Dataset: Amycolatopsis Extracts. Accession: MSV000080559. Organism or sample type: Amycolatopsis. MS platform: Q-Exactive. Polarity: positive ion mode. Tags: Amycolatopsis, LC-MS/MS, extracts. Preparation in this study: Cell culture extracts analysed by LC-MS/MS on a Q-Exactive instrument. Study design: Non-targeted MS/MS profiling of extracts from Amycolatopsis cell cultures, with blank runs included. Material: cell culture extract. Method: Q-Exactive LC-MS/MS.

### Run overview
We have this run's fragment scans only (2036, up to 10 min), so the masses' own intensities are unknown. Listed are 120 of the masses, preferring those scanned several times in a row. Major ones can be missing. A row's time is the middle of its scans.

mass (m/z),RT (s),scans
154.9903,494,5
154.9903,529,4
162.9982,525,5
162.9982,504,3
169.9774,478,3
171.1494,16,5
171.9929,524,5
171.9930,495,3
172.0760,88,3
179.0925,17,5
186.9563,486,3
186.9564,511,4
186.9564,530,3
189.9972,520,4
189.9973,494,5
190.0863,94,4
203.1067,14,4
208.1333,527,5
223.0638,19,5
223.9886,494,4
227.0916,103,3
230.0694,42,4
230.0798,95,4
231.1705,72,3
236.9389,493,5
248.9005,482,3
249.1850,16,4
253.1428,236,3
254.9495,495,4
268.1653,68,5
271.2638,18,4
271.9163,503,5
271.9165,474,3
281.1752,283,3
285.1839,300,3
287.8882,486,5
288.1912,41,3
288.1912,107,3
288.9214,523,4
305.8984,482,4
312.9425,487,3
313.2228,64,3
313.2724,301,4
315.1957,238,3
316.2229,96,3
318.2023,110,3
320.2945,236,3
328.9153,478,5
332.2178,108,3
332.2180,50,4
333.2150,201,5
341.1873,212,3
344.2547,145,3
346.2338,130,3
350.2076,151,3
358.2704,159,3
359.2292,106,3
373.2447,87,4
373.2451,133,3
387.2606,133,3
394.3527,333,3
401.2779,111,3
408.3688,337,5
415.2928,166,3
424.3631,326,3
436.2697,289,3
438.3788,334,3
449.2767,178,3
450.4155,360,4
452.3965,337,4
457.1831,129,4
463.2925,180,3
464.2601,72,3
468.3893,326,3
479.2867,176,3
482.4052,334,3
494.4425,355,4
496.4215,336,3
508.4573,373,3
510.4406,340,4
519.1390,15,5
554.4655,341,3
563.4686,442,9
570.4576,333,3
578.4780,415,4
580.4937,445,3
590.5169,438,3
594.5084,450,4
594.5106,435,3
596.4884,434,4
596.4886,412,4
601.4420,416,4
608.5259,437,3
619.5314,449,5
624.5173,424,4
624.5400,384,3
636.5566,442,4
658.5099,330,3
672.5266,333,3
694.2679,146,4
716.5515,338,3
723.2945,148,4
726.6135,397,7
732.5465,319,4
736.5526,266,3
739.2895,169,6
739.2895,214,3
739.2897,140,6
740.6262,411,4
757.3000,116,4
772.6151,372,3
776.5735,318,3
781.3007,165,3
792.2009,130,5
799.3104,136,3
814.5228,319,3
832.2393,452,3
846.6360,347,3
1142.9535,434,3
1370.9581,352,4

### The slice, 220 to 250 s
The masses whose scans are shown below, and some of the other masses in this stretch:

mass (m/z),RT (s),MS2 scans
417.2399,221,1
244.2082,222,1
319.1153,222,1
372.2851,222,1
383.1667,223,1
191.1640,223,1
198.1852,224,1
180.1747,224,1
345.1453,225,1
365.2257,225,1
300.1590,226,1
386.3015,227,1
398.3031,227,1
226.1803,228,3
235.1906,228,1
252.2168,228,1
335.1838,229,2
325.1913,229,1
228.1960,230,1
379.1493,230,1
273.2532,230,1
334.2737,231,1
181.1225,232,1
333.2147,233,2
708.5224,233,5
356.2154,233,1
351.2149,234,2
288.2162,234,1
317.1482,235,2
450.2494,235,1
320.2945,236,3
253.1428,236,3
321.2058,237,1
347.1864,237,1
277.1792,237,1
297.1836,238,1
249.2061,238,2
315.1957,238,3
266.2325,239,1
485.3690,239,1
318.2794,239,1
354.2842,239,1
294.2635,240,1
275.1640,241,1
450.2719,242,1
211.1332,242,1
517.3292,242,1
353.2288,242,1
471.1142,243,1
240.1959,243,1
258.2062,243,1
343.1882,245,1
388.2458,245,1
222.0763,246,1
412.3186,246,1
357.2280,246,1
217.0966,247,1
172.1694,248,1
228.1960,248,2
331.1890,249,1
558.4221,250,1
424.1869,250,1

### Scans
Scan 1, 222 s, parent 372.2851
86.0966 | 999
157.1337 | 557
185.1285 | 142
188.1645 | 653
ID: Ion C19H38N3O4+, likely [M+H]+ of C19H37N3O4; structure open. (p = 0.99). Likely class: Polypeptides.
Peak formulas, by exact mass: 86.0966 = C5H12N+ | 157.1337 = C8H17N2O+ | 185.1285 = C9H17N2O2+ loss of C10H21NO2 | 188.1645 = C10H22NO2+ loss of C9H16N2O2

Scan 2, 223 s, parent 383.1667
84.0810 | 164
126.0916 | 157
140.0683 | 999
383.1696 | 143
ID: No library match. No confident formula. Fragments with one fitting formula: 126.0916 C7H12NO+, 84.0810 C5H10N+.

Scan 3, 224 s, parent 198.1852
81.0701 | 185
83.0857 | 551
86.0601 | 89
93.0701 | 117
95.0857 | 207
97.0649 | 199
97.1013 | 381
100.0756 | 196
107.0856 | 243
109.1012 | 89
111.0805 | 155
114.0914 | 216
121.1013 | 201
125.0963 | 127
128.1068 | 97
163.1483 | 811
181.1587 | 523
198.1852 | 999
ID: Ion formula C12H24NO+; adduct and structure open. (p = 1.00).
Peak formulas, by exact mass: 81.0701 = C6H9+ loss of C6H15NO | 83.0857 = C6H11+ loss of C6H13NO | 86.0601 = C4H8NO+ loss of C8H16 | 93.0701 = C7H9+ | 95.0857 = C7H11+ loss of C5H13NO | 97.0649 = C6H9O+ loss of C6H15N | 97.1013 = C7H13+ loss of C5H11NO | 100.0756 = C5H10NO+ loss of C7H14 | 107.0856 = C8H11+ | 109.1012 = C8H13+ loss of C4H11NO | 111.0805 = C7H11O+ loss of C5H13N | 114.0914 = C6H12NO+ loss of C6H12 | 121.1013 = C9H13+ | 125.0963 = C8H13O+ loss of C4H11N | 128.1068 = C7H14NO+ loss of C5H10 | 163.1483 = C12H19+ loss of H2O + NH3 | 181.1587 = C12H21O+ loss of NH3 | 198.1852 = precursor

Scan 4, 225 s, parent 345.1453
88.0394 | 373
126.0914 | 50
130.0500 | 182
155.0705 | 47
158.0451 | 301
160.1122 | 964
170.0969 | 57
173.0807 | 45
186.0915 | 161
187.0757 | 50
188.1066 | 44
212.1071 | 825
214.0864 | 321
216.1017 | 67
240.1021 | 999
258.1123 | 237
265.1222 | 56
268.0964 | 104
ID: Ion C18H21N2O5+, likely [M+H]+ of C18H20N2O5; structure open. (p = 0.83).
Peak formulas, by exact mass: 88.0394 = C3H6NO2+ | 126.0914 = C7H12NO+ | 130.0500 = C5H8NO3+ | 155.0705 = C8H11O3+ loss of C10H10N2O2 | 158.0451 = C6H8NO4+ loss of C12H13NO | 160.1122 = C11H14N+ loss of C7H7NO5 | 170.0969 = C12H12N+ loss of C6H9NO5 | 173.0807 = C8H13O4+ loss of C10H8N2O | 186.0915 = C12H12NO+ loss of C6H9NO4 | 187.0757 = C12H11O2+ loss of C6H10N2O3 | 188.1066 = C12H14NO+ loss of C6H7NO4 | 212.1071 = C14H14NO+ loss of C4H7NO4 | 214.0864 = C13H12NO2+ loss of C5H9NO3 | 216.1017 = C13H14NO2+ loss of C5H7NO3 | 240.1021 = C15H14NO2+ loss of C3H7NO3 | 258.1123 = C15H16NO3+ loss of C3H5NO2 | 268.0964 = C16H14NO3+ loss of C2H7NO2

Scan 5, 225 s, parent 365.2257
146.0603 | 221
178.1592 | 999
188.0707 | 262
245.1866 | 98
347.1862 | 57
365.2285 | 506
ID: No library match. Ranked ion formulas (unconfirmed): C20H33N2O2S+ 0.23.

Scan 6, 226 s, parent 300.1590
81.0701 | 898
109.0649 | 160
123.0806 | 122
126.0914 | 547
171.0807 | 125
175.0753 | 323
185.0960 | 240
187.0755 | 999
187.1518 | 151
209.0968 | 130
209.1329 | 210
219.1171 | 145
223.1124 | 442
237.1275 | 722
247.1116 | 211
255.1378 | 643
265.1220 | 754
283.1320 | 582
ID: Tentative composition C18H22NO3+. (p = 0.88).
Peak formulas, by exact mass: 81.0701 = C6H9+ | 109.0649 = C7H9O+ loss of C11H13NO2 | 123.0806 = C8H11O+ loss of C10H11NO2 | 126.0914 = C7H12NO+ loss of C11H10O2 | 171.0807 = C12H11O+ loss of C6H11NO2 | 175.0753 = C11H11O2+ loss of C7H11NO | 185.0960 = C13H13O+ loss of C5H9NO2 | 187.0755 = C12H11O2+ loss of C6H11NO | 209.0968 = C15H13O+ loss of C3H9NO2 | 209.1329 = C16H17+ loss of C2H5NO3 | 219.1171 = C17H15+ | 223.1124 = C16H15O+ loss of C2H7NO2 | 237.1275 = C17H17O+ loss of CH5NO2 | 247.1116 = C18H15O+ loss of 2 H2O + NH3 | 255.1378 = C17H19O2+ loss of CH3NO | 265.1220 = C18H17O2+ loss of H2O + NH3 | 283.1320 = C18H19O3+ loss of NH3

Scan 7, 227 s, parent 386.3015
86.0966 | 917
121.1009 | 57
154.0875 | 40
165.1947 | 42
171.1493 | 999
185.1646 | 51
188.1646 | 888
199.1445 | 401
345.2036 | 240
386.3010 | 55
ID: Ion C20H40N3O4+, likely [M+H]+ of C20H39N3O4; structure open. (p = 0.98). Likely class: Polypeptides.
Peak formulas, by exact mass: 86.0966 = C5H12N+ | 121.1009 = C9H13+ | 171.1493 = C9H19N2O+ | 185.1646 = C10H21N2O+ | 188.1646 = C10H22NO2+ loss of C10H18N2O2 | 199.1445 = C10H19N2O2+ loss of C10H21NO2 | 386.3010 = precursor

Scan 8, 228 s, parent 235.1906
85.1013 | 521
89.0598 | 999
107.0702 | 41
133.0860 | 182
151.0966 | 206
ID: Ion formula C12H27O4+; adduct and structure open. (p = 1.00).
Peak formulas, by exact mass: 85.1013 = C6H13+ loss of C6H14O4 | 89.0598 = C4H9O2+ loss of C8H18O2 | 107.0702 = C4H11O3+ loss of C8H16O | 133.0860 = C6H13O3+ loss of C6H14O | 151.0966 = C6H15O4+ loss of C6H12

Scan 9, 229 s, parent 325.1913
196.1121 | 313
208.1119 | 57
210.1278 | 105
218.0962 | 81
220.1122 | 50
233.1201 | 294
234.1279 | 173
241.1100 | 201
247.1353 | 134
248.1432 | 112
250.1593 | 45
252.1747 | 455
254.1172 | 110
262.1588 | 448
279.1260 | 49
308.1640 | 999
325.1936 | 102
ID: Ion formula C20H25N2O2+; adduct and structure open. (p = 1.00).
Peak formulas, by exact mass: 196.1121 = C14H14N+ loss of C6H11NO2 | 208.1119 = C15H14N+ loss of C5H11NO2 | 210.1278 = C15H16N+ loss of C5H9NO2 | 220.1122 = C16H14N+ loss of C4H11NO2 | 233.1201 = C17H15N+• | 234.1279 = C17H16N+ loss of C3H9NO2 | 241.1100 = C15H15NO2+• | 247.1353 = C18H17N+• | 248.1432 = C18H18N+ loss of C2H7NO2 | 250.1593 = C18H20N+ loss of C2H5NO2 | 252.1747 = C18H22N+ loss of C2H3NO2 | 254.1172 = C16H16NO2+ loss of C4H9N | 262.1588 = C19H20N+ loss of CH5NO2 | 308.1640 = C20H22NO2+ loss of NH3 | 325.1936 = precursor

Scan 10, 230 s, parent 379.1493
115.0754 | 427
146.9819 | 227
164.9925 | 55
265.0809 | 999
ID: Ion C14H29NaO8P+, likely [M+Na]+ of C14H29O8P; structure open. (p = 0.77).
Peak formulas, by exact mass: 115.0754 = C6H11O2+ | 146.9819 = C2H5NaO4P+ | 164.9925 = C2H7NaO5P+ | 265.0809 = C8H19NaO6P+ loss of C6H10O2

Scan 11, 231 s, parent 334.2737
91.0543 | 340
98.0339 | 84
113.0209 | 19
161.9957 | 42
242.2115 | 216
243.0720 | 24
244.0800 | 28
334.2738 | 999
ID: Ion formula C21H36NO2+; adduct and structure open. (p = 0.94).
Peak formulas, by exact mass: 91.0543 = C7H7+ | 242.2115 = C14H28NO2+ loss of C7H8 | 334.2738 = precursor
Ranked candidates: benzyl-(2-decoxy-2-oxoethyl)-dimethylazanium, CCCCCCCCCCOC(=O)C[N+](C)(C)Cc1ccccc1 as [M]+ (0.35) | benzyl N-tridecylcarbamate, CCCCCCCCCCCCCNC(=O)OCc1ccccc1 as [M+H]+ (0.16) | benzyl-dimethyl-(3-nonoxy-3-oxopropyl)azanium, CCCCCCCCCOC(=O)CC[N+](C)(C)Cc1ccccc1 as [M]+ (0.05) | other (0.44)

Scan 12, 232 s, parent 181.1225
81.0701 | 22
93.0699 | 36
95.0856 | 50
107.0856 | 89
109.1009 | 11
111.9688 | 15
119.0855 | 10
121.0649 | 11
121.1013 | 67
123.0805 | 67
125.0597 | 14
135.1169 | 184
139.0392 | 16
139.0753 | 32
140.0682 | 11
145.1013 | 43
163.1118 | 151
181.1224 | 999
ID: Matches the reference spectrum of Dihydroactinidiolide. Formula C11H16O2, ion [M+H]+, structure CC1(C)CCCC2(C)OC(=O)C=C12.
Peak formulas, by exact mass: 81.0701 = C6H9+ loss of C5H8O2 | 93.0699 = C7H9+ loss of C4H8O2 | 95.0856 = C7H11+ loss of C4H6O2 | 107.0856 = C8H11+ loss of C3H6O2 | 109.1009 = C8H13+ loss of C3H4O2 | 119.0855 = C9H11+ loss of C2H6O2 | 121.0649 = C8H9O+ loss of C3H8O | 121.1013 = C9H13+ loss of C2H4O2 | 123.0805 = C8H11O+ loss of C3H6O | 125.0597 = C7H9O2+ loss of C4H8 | 135.1169 = C10H15+ loss of CH2O2 | 139.0753 = C8H11O2+ loss of C3H6 | 145.1013 = C11H13+ loss of 2 H2O | 163.1118 = C11H15O+ loss of H2O | 181.1224 = precursor

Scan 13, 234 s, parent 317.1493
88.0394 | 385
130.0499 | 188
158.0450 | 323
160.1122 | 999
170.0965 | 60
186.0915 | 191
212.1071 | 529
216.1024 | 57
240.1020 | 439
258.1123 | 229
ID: Tentative composition C17H21N2O4+. (p = 0.51).
Peak formulas, by exact mass: 88.0394 = C3H6NO2+ | 130.0499 = C5H8NO3+ loss of C12H13NO | 158.0450 = C6H8NO4+ loss of C11H13N | 160.1122 = C11H14N+ loss of C6H7NO4 | 170.0965 = C12H12N+ loss of C5H9NO4 | 186.0915 = C12H12NO+ loss of C5H9NO3 | 212.1071 = C14H14NO+ loss of C3H7NO3 | 216.1024 = C13H14NO2+ loss of C4H7NO2 | 240.1020 = C15H14NO2+ loss of C2H7NO2 | 258.1123 = C15H16NO3+ loss of C2H5NO

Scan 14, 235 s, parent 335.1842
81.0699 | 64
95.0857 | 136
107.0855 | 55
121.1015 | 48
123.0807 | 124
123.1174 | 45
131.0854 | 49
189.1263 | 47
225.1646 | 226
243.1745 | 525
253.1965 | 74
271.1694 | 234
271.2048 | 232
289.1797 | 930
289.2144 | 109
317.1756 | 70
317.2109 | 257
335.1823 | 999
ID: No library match. Ranked ion formulas (unconfirmed): C19H27O5+ 0.85. Under C19H27O5+: fragments: 317.1756 C19H25O4+, 289.1797 C18H25O3+, 271.1694 C18H23O2+, 243.1745 C17H23O+, 225.1646 C17H21+, 131.0854 C10H11+, 123.1174 C9H15+, 123.0807 C8H11O+, 121.1015 C9H13+, 107.0855 C8H11+, 95.0857 C7H11+, 81.0699 C6H9+. Losses from the precursor: CH2O2 to 289.1797, CH2O2 + H2O to 271.1694.

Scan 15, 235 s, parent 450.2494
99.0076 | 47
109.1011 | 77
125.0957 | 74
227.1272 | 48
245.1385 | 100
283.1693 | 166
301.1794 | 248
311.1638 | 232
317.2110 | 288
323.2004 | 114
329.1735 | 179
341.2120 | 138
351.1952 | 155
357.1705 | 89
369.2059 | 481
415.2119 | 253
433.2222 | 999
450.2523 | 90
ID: Ion C24H36NO7+, likely [M+NH4]+ of C24H32O7; structure open. (p = 0.99).
Peak formulas, by exact mass: 99.0076 = C4H3O3+ | 109.1011 = C8H13+ | 125.0957 = C8H13O+ | 227.1272 = C12H19O4+ | 245.1385 = C12H21O5+ | 283.1693 = C19H23O2+ loss of C5H13NO5 | 301.1794 = C19H25O3+ loss of C5H11NO4 | 317.2110 = C20H29O3+ loss of C4H7NO4 | 323.2004 = C22H27O2+ | 329.1735 = C20H25O4+ loss of C4H11NO3 | 341.2120 = C22H29O3+ loss of C2H7NO4 | 351.1952 = C23H27O3+ | 357.1705 = C21H25O5+ | 369.2059 = C23H29O4+ | 415.2119 = C24H31O6+ loss of H2O + NH3 | 433.2222 = C24H33O7+ loss of NH3 | 450.2523 = precursor

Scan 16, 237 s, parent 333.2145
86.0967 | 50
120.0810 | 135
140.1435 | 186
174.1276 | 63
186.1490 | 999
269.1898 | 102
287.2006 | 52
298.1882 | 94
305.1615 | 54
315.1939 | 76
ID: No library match. No confident formula. Fragments with one fitting formula: 140.1435 C9H18N+, 120.0810 C8H10N+, 86.0967 C5H12N+.

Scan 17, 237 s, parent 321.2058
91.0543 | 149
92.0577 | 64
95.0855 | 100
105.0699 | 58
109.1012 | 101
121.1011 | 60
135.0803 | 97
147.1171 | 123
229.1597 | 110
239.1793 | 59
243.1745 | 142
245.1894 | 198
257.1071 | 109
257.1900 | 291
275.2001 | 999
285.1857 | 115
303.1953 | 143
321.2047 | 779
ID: Ion C19H29O4+, likely [M+H]+ of C19H28O4; structure open. (p = 0.90).
Peak formulas, by exact mass: 91.0543 = C7H7+ | 95.0855 = C7H11+ | 105.0699 = C8H9+ | 109.1012 = C8H13+ | 121.1011 = C9H13+ | 135.0803 = C9H11O+ loss of C10H18O3 | 147.1171 = C11H15+ loss of C8H14O4 | 229.1597 = C16H21O+ loss of C3H8O3 | 239.1793 = C18H23+ | 243.1745 = C17H23O+ loss of C2H6O3 | 245.1894 = C17H25O+ loss of C2H4O3 | 257.1900 = C18H25O+ loss of CH2O2 + H2O | 275.2001 = C18H27O2+ loss of CH2O2 | 285.1857 = C19H25O2+ loss of 2 H2O | 303.1953 = C19H27O3+ loss of H2O | 321.2047 = precursor

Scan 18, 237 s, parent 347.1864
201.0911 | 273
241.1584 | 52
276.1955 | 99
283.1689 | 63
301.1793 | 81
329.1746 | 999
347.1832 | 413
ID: Ion C20H27O5+, likely [M+H]+ of C20H26O5; structure open. (p = 0.96).
Peak formulas, by exact mass: 201.0911 = C13H13O2+ loss of C7H14O3 | 241.1584 = C17H21O+ loss of C3H6O4 | 283.1689 = C19H23O2+ loss of CH2O2 + H2O | 301.1793 = C19H25O3+ loss of CH2O2 | 329.1746 = C20H25O4+ loss of H2O | 347.1832 = precursor

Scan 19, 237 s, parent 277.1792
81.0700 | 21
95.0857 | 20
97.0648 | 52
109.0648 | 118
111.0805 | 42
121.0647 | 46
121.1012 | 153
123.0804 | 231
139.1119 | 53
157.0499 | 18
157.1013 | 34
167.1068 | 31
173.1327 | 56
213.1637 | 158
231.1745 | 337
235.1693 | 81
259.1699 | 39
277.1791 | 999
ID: Ion C17H25O3+, likely [M+H]+ of C17H24O3; structure open. (p = 0.96).
Peak formulas, by exact mass: 81.0700 = C6H9+ loss of C11H16O3 | 95.0857 = C7H11+ loss of C10H14O3 | 97.0648 = C6H9O+ loss of C11H16O2 | 109.0648 = C7H9O+ loss of C10H16O2 | 111.0805 = C7H11O+ loss of C10H14O2 | 121.0647 = C8H9O+ loss of C9H16O2 | 121.1012 = C9H13+ loss of C8H12O3 | 123.0804 = C8H11O+ loss of C9H14O2 | 139.1119 = C9H15O+ loss of C8H10O2 | 157.1013 = C12H13+ loss of C5H12O3 | 167.1068 = C10H15O2+ loss of C7H10O | 173.1327 = C13H17+ loss of C4H8O3 | 213.1637 = C16H21+ loss of CH2O2 + H2O | 231.1745 = C16H23O+ loss of CH2O2 | 235.1693 = C15H23O2+ loss of C2H2O | 259.1699 = C17H23O2+ loss of H2O | 277.1791 = precursor
Ranked candidates for C17H24O3 [M+H]+: 13-Keto-8(14)-Podocarpen-18-oic acid, CC1(C(=O)O)CCCC2(C)C3CCC(=O)C=C3CCC12 (0.57) | CC1(C(=O)O)CCC2C(CCC3=CC(=O)CCC32C)C1 (0.04) | CC(C)=C1CC(C)(C(=O)O)C23CCCC12CC(=O)CC3 (0.03) | other (0.36)

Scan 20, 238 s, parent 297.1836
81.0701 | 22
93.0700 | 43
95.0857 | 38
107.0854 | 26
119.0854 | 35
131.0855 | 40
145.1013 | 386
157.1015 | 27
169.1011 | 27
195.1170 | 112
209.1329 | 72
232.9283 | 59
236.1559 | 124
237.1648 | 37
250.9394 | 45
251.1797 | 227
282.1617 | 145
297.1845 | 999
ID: Ion formula C20H25O2+; adduct and structure open. (p = 1.00). Likely class: Prenol lipids.
Peak formulas, by exact mass: 81.0701 = C6H9+ | 93.0700 = C7H9+ | 95.0857 = C7H11+ | 107.0854 = C8H11+ loss of C12H14O2 | 119.0854 = C9H11+ loss of C11H14O2 | 131.0855 = C10H11+ loss of C10H14O2 | 145.1013 = C11H13+ loss of C9H12O2 | 157.1015 = C12H13+ loss of C8H12O2 | 169.1011 = C13H13+ loss of C7H12O2 | 195.1170 = C15H15+ loss of C5H10O2 | 209.1329 = C16H17+ loss of C4H8O2 | 236.1559 = C18H20+• | 237.1648 = C18H21+ loss of C2H4O2 | 251.1797 = C19H23+ loss of CH2O2 | 282.1617 = C19H22O2+• | 297.1845 = precursor

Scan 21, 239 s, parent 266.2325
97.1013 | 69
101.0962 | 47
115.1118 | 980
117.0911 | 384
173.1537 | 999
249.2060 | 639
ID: [M+NH4]+ of C13H28O4, probably Tri(propylene glycol) butyl ether, CCCCOCC(C)OCC(C)OCC(C)O. (p = 0.71).
Peak formulas, by exact mass: 97.1013 = C7H13+ | 101.0962 = C6H13O+ | 115.1118 = C7H15O+ (*C(C)COCCCC) | 117.0911 = C6H13O2+ (*CC(C)OCC(C)O) | 173.1537 = C10H21O2+ (*C(C)COC(C)COCCCC) | 249.2060 = C13H29O4+ loss of NH3
Ranked candidates for C13H28O4 [M+NH4]+: Tri(propylene glycol) butyl ether, CCCCOCC(C)OCC(C)OCC(C)O (0.71) | 3-[3-(3-butoxypropoxy)propoxy]propan-1-ol, CCCCOCCCOCCCOCCCO (0.08) | other (0.21)

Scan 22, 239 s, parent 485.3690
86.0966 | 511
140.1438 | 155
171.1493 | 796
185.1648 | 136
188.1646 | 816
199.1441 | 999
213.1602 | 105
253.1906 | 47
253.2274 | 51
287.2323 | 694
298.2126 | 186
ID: Tentative composition C25H49N4O5+. (p = 0.77).
Peak formulas, by exact mass: 86.0966 = C5H12N+ | 140.1438 = C9H18N+ | 171.1493 = C9H19N2O+ | 185.1648 = C10H21N2O+ | 188.1646 = C10H22NO2+ | 199.1441 = C10H19N2O2+ | 213.1602 = C11H21N2O2+ | 253.1906 = C14H25N2O2+ | 253.2274 = C15H29N2O+ | 287.2323 = C15H31N2O3+ loss of C10H18N2O2 | 298.2126 = C15H28N3O3+ loss of C10H21NO2
Ranked candidates for C25H48N4O5 [M+H]+: CCC(C)C(N)C(=O)N(C)C(C)C(=O)N(C)C(CC(C)C)C(=O)N(C)C(CC(C)C)C(=O)OC (0.12) | other (0.88)

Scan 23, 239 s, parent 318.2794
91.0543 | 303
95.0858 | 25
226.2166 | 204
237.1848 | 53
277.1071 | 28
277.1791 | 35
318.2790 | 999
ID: Ion C21H36NO+, likely [M]+ of C21H36NO; structure open. (p = 0.76).
Peak formulas, by exact mass: 91.0543 = C7H7+ | 95.0858 = C7H11+ | 226.2166 = C14H28NO+ loss of C7H8 | 318.2790 = precursor
Ranked candidates for C21H36NO [M]+: CC(=O)CCCCCCCCCC[N+](C)(C)Cc1ccccc1 (in silico) (0.17) | other (0.83)

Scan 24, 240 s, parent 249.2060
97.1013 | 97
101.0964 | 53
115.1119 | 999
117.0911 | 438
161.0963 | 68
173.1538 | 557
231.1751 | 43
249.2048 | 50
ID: Comes out with scan 21, and the two masses fit one molecule, C13H28O4, as [M+NH4]+ there and [M+H]+ here. The ion is then C13H29O4+.
Peak formulas, by exact mass: 97.1013 = C7H13+ | 101.0964 = C6H13O+ loss of C7H16O3 | 115.1119 = C7H15O+ loss of C6H14O3 | 117.0911 = C6H13O2+ loss of C7H16O2 | 173.1538 = C10H21O2+ loss of C3H8O2 | 249.2048 = precursor

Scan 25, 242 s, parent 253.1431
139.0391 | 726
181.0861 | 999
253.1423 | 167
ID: Tentative composition C14H21O4+. (p = 0.90).
Peak formulas, by exact mass: 139.0391 = C7H7O3+ loss of C7H14O | 181.0861 = C10H13O3+ loss of C4H8O | 253.1423 = precursor

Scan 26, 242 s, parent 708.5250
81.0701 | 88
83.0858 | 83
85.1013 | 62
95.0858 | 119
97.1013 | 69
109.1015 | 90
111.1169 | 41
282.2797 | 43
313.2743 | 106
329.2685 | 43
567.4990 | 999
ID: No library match. Ranked ion formulas (unconfirmed): C37H74NO11+ 0.76. The first would be C37H70O11 as [M+NH4]+. Under C37H74NO11+: assigned ions: 567.4990 C35H67O5+, 329.2685 C19H37O4+, 313.2743 C19H37O3+, 282.2797 C18H36NO+, 111.1169 C8H15+, 109.1015 C8H13+, 97.1013 C7H13+, 95.0858 C7H11+, 85.1013 C6H13+, 83.0858 C6H11+, 81.0701 C6H9+.

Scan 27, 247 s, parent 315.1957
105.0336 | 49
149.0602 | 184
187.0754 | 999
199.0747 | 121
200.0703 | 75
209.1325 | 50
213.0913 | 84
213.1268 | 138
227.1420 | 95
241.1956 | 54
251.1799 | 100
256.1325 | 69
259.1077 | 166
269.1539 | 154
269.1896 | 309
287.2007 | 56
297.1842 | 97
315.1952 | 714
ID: Ion formula C20H27O3+; adduct and structure open. (p = 0.99).
Peak formulas, by exact mass: 105.0336 = C7H5O+ | 149.0602 = C9H9O2+ loss of C11H18O | 187.0754 = C12H11O2+ loss of C8H16O | 199.0747 = C13H11O2+ loss of C7H16O | 209.1325 = C16H17+ loss of C4H10O3 | 213.0913 = C14H13O2+ loss of C6H14O | 213.1268 = C15H17O+ loss of C5H10O2 | 227.1420 = C16H19O+ loss of C4H8O2 | 241.1956 = C18H25+ loss of C2H2O3 | 251.1799 = C19H23+ loss of CH2O2 + H2O | 269.1539 = C18H21O2+ loss of C2H6O | 269.1896 = C19H25O+ loss of CH2O2 | 287.2007 = C19H27O2+ loss of CO | 297.1842 = C20H25O2+ loss of H2O | 315.1952 = precursor

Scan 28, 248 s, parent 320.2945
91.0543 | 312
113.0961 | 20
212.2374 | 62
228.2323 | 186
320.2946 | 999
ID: Ion C21H38NO+, likely [M]+ of C21H38NO; structure open. (p = 0.91).
Peak formulas, by exact mass: 91.0543 = C7H7+ | 113.0961 = C7H13O+ | 212.2374 = C14H30N+ loss of C7H8O | 228.2323 = C14H30NO+ loss of C7H8 | 320.2946 = precursor
Ranked candidates for C21H38NO [M]+: benzyl-(12-hydroxydodecyl)-dimethylazanium, C[N+](C)(CCCCCCCCCCCCO)Cc1ccccc1 (0.48) | benzyl-(2-hydroxydodecyl)-dimethylazanium, CCCCCCCCCCC(O)C[N+](C)(C)Cc1ccccc1 (0.12) | benzyl-(11-hydroxydodecyl)-dimethylazanium, CC(O)CCCCCCCCCC[N+](C)(C)Cc1ccccc1 (0.10) | other (0.30)

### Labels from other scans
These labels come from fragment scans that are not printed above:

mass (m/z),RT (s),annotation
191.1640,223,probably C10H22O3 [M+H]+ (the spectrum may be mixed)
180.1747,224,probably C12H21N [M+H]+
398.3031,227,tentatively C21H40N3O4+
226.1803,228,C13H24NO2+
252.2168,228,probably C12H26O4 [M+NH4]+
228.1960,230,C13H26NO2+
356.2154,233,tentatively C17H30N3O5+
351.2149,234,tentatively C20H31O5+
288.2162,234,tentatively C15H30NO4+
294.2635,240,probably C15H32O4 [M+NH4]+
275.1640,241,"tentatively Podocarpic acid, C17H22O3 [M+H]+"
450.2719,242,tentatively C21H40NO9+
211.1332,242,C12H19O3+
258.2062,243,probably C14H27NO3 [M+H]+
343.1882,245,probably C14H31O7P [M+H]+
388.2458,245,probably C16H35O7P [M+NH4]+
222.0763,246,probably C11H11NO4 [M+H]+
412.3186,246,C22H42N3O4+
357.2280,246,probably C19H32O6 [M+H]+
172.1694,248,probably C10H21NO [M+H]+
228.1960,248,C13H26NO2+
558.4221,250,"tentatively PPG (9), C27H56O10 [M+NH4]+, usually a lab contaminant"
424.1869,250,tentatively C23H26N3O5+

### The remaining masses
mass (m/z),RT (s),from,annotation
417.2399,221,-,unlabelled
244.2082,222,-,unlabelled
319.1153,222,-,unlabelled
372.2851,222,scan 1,probably C19H37N3O4 [M+H]+
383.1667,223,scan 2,unlabelled
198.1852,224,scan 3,C12H24NO+
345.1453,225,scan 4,probably C18H20N2O5 [M+H]+
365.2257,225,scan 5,unlabelled
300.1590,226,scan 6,tentatively C18H22NO3+
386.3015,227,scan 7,probably C20H39N3O4 [M+H]+
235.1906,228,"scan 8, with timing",probably [M+H]+ of the molecule that gives 252.2168 (C12H26O4)
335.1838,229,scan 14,unlabelled
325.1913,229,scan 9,C20H25N2O2+
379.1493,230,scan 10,probably C14H29O8P [M+Na]+
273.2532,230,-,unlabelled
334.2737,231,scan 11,C21H36NO2+
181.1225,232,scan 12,"putatively Dihydroactinidiolide, C11H16O2 [M+H]+"
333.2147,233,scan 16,unlabelled
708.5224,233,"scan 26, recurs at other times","unlabelled (perhaps background, or a peak's tail)"
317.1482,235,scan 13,tentatively C17H21N2O4+
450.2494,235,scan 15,probably C24H32O7 [M+NH4]+
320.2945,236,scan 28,probably C21H38NO [M]+
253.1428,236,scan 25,tentatively C14H21O4+
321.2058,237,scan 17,probably C19H28O4 [M+H]+
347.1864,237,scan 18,probably C20H26O5 [M+H]+
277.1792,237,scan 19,probably C17H24O3 [M+H]+
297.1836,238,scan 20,C20H25O2+
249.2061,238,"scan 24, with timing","probably [M+H]+ of the molecule that gives 266.2325 (likely Tri(propylene glycol) butyl ether), usually a lab contaminant"
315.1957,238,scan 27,C20H27O3+
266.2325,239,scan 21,"likely Tri(propylene glycol) butyl ether, C13H28O4 [M+NH4]+, usually a lab contaminant"
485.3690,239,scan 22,tentatively C25H49N4O5+
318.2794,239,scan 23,probably C21H36NO [M]+
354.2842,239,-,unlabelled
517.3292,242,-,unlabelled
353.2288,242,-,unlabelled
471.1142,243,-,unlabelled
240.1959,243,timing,probably [M+H-H2O]+ of the molecule that gives 258.2062 (C14H27NO3)
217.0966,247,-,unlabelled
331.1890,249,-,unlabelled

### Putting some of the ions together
- At 228 s, 2 masses probably come from one molecule, C12H26O4: 252.2168 [M+NH4]+ and 235.1906 [M+H]+.
- At 239 s, 2 masses probably come from one molecule, likely Tri(propylene glycol) butyl ether (C13H28O4), usually a lab contaminant: 266.2325 [M+NH4]+ and 249.2061 [M+H]+.
- At 243 s, 2 masses probably come from one molecule, C14H27NO3: 258.2062 [M+H]+ and 240.1959 [M+H-H2O]+.